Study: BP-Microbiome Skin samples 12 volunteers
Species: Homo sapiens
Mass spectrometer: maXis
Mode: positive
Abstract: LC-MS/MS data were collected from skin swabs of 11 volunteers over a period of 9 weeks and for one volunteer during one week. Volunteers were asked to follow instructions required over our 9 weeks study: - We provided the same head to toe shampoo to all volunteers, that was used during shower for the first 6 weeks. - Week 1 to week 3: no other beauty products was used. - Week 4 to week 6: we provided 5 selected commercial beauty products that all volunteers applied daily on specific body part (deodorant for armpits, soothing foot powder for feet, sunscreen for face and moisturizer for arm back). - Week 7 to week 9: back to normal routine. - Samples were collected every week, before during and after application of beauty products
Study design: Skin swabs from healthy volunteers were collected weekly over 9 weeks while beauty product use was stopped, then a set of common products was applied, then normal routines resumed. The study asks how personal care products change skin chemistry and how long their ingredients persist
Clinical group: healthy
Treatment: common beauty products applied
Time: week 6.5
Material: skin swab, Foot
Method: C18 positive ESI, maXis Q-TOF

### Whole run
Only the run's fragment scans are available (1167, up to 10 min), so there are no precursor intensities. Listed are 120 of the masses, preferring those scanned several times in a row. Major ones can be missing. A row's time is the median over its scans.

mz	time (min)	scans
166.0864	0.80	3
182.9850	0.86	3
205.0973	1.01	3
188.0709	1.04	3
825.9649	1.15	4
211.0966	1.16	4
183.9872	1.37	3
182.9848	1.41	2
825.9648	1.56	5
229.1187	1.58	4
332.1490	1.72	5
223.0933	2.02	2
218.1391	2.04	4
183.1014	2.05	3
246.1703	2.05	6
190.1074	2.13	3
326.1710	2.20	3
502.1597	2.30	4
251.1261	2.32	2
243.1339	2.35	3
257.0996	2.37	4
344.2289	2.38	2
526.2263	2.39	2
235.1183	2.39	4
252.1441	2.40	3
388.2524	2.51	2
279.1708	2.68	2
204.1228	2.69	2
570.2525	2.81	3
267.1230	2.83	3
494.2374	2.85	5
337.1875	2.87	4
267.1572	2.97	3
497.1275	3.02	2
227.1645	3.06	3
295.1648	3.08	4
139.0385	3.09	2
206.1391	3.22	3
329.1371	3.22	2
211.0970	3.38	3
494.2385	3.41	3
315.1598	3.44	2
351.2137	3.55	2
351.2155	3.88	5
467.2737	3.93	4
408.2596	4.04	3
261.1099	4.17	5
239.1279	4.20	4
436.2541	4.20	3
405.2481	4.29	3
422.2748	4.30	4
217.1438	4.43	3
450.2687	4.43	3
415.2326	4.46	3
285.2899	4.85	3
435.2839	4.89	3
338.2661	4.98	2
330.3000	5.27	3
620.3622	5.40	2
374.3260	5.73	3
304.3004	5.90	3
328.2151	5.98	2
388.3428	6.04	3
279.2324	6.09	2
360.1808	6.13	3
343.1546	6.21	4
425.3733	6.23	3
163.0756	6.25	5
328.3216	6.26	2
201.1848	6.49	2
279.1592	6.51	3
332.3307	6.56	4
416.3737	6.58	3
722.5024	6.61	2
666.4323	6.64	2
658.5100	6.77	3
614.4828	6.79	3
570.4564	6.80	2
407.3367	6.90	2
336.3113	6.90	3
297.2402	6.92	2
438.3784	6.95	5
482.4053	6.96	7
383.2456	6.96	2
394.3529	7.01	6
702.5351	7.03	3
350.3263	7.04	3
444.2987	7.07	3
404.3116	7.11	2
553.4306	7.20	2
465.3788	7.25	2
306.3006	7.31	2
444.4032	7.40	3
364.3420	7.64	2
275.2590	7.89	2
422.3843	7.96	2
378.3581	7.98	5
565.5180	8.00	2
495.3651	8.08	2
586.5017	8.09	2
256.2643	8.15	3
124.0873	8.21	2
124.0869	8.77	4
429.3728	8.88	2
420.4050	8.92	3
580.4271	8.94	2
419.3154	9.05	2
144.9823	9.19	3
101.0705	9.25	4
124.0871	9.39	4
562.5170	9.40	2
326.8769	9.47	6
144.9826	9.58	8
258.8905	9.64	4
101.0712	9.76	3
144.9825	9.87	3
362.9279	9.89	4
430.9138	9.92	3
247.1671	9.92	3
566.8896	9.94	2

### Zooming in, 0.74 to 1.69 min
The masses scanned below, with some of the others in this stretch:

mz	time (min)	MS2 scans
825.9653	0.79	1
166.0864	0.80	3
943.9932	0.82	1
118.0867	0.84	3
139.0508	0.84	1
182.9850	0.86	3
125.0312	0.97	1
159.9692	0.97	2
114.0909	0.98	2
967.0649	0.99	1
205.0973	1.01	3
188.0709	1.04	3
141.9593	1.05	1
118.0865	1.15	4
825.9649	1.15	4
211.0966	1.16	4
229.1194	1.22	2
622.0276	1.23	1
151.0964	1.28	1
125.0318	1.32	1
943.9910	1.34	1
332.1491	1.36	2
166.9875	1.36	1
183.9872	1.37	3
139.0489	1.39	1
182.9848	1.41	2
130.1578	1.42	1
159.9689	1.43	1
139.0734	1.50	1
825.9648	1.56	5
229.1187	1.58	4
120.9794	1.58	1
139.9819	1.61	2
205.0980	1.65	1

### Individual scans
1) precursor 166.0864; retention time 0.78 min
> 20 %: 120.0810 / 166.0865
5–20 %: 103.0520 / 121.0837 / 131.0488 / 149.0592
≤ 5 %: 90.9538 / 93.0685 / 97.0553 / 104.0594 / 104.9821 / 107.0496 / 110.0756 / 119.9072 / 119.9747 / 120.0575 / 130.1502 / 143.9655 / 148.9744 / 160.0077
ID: Likely formula C9H11NO2 ([M+H]+, ion C9H12NO2+). This scan alone may not settle the call. Confidence 0.93.
Peak assignments: 166.0865 C9H12NO2+ precursor; 149.0592 C9H9O2+ (loss of NH3); 131.0488 C9H7O+ (loss of H2O + NH3); 120.0810 C8H10N+ (loss of CH2O2)

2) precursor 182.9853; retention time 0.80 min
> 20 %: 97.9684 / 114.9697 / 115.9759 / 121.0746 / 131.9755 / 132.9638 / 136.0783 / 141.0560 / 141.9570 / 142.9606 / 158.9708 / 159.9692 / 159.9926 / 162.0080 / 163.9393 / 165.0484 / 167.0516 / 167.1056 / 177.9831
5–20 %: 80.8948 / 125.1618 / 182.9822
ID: Likely inorganic or metal-containing ion. This scan alone may not settle the call. Confidence 0.78.

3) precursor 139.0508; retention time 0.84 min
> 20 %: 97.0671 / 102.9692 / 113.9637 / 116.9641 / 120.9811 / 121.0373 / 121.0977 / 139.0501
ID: Tentative composition C6H7N2O2+. This scan alone may not settle the call. Some main peaks are unassigned, so the spectrum may be mixed.

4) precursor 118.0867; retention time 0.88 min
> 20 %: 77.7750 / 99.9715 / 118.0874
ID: Composition C5H12NO2+; not identified further. This scan alone may not settle the call.

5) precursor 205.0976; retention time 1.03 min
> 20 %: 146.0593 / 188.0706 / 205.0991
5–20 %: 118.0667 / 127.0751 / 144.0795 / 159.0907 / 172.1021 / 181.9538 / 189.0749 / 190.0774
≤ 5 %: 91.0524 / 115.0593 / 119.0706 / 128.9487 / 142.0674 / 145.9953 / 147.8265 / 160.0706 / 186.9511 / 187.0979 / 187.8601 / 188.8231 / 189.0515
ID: Likely Tryptophan, NC(Cc1c[nH]c2ccccc12)C(=O)O (C11H12N2O2, [M+H]+). This scan alone may not settle the call. Confidence 0.87.
Peak assignments: 205.0991 C11H13N2O2+ precursor; 188.0706 C11H10NO2+ (loss of NH3); 159.0907 C10H11N2+ tryptophan immonium; 146.0593 C9H8NO+ (loss of C2H5NO); 144.0795 C10H10N+ (loss of CH3NO2); 127.0751 C7H11O2+ (loss of C4H2N2)
Candidates for C11H12N2O2 [M+H]+, with the chance of each: Tryptophan, NC(Cc1c[nH]c2ccccc12)C(=O)O: 0.87; none of these: 0.13

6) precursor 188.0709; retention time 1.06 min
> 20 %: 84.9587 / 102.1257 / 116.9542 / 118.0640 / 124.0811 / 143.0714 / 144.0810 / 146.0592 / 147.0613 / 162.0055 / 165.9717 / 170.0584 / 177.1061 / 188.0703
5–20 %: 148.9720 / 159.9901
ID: Elutes with scan 5, and together they fit one molecule, C11H12N2O2, as [M+H]+ there and [M+H-NH3]+ here. That would make the ion C11H10NO2+.

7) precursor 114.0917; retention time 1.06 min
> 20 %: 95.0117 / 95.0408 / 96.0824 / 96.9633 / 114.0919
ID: Tentative composition C6H12NO+.

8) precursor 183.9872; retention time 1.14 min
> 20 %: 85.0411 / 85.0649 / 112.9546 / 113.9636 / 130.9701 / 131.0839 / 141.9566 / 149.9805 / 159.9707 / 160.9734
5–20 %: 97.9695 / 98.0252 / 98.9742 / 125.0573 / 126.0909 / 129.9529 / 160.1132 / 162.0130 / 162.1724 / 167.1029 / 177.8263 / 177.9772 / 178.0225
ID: Likely inorganic or metal-containing ion. This scan alone may not settle the call. Confidence 0.78.

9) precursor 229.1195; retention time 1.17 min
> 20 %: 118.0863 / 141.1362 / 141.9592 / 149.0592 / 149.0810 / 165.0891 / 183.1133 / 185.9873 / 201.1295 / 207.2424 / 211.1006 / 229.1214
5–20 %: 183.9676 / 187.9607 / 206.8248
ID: Neutral losses: CH2O2 to 183.1133. By mass alone: 118.0863 C5H12NO2+.

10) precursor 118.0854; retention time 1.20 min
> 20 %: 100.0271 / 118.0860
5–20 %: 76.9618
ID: Tentative composition C5H12NO2+. This scan alone may not settle the call.

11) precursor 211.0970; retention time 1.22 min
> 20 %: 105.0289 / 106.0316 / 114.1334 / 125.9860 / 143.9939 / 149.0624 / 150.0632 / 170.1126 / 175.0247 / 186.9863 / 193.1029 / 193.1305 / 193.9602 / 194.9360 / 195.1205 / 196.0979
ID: Composition C11H15O4+; not identified further. This scan alone may not settle the call. Some main peaks are unassigned, so the spectrum may be mixed.

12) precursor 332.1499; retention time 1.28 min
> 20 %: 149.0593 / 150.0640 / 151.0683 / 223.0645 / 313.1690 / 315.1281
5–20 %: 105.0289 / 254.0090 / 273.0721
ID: Tentative composition C18H22NO5+. This scan alone may not settle the call.

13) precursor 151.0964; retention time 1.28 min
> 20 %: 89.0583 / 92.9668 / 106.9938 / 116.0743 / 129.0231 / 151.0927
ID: Tentative composition C6H15O4+.

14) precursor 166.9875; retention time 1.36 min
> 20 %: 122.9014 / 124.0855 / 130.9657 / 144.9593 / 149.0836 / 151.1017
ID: Likely inorganic or metal-containing ion. This scan alone may not settle the call. Confidence 0.64.

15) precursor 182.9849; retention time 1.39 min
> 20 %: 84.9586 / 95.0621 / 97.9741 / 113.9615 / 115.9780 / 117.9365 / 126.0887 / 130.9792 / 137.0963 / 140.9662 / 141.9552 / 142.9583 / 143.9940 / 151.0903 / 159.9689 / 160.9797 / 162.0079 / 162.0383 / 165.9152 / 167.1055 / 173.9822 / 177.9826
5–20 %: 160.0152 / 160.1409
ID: Likely inorganic or metal-containing ion. This scan alone may not settle the call. Confidence 0.78.

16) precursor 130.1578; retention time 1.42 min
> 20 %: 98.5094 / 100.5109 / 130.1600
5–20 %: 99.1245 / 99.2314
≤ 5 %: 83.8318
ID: Tentative composition C8H20N+. This scan alone may not settle the call. Some main peaks are unassigned, so the spectrum may be mixed.

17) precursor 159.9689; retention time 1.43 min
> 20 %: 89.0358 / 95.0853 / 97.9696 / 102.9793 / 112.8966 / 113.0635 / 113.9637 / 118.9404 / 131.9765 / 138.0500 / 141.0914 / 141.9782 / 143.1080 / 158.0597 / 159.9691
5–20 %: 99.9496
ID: Tentative composition C4H2NO4S+. This scan alone may not settle the call. Some main peaks are unassigned, so the spectrum may be mixed.

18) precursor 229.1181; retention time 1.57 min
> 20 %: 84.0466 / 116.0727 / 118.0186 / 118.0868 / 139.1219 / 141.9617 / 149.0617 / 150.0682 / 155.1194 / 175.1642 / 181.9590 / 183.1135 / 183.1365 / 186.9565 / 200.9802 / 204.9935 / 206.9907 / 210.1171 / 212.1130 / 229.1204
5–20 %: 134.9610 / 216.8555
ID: Neutral losses: CH2O2 to 183.1135. By mass alone: 118.0868 C5H12NO2+.

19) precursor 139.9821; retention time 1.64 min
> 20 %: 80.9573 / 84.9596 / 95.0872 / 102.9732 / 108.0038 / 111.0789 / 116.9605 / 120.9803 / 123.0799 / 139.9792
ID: Likely inorganic or metal-containing ion. This scan alone may not settle the call. Confidence 0.73.

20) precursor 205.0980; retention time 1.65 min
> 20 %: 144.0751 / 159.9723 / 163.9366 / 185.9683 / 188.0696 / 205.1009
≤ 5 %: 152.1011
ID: Composition C11H13N2O2+; not identified further. This scan alone may not settle the call.

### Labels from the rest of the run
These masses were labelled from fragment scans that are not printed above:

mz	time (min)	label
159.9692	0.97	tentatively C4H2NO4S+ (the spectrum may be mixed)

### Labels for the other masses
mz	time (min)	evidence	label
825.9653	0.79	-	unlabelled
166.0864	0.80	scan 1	probably C9H11NO2 [M+H]+
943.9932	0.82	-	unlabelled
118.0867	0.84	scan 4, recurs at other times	probably C5H12NO2+ (perhaps background, or a peak's tail)
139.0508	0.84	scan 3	tentatively C6H7N2O2+ (the spectrum may be mixed)
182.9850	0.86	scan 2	probably an inorganic or metal-containing ion
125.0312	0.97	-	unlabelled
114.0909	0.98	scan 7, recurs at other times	tentatively C6H12NO+ (perhaps background, or a peak's tail)
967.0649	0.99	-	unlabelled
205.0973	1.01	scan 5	likely Tryptophan, C11H12N2O2 [M+H]+
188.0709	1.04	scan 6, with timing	probably [M+H-NH3]+ of the molecule that gives 205.0973 (likely Tryptophan)
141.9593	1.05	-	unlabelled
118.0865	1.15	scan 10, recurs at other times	tentatively C5H12NO2+ (perhaps background, or a peak's tail)
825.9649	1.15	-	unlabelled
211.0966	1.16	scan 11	probably C11H15O4+ (the spectrum may be mixed)
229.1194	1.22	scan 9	unlabelled
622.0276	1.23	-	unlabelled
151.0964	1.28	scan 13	tentatively C6H15O4+
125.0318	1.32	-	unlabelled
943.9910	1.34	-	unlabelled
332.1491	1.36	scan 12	tentatively C18H22NO5+
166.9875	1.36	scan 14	probably an inorganic or metal-containing ion
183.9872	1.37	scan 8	probably an inorganic or metal-containing ion
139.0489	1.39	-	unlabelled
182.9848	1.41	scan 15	probably an inorganic or metal-containing ion
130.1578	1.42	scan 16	tentatively C8H20N+ (the spectrum may be mixed)
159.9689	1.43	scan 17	tentatively C4H2NO4S+ (the spectrum may be mixed)
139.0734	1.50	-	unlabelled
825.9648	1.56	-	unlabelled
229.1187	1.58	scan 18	unlabelled
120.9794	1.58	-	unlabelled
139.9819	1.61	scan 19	probably an inorganic or metal-containing ion
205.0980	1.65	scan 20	probably C11H13N2O2+

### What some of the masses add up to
- At 1.01 min, 2 masses probably come from one molecule, likely Tryptophan (C11H12N2O2): 205.0973 [M+H]+ and 188.0709 [M+H-NH3]+.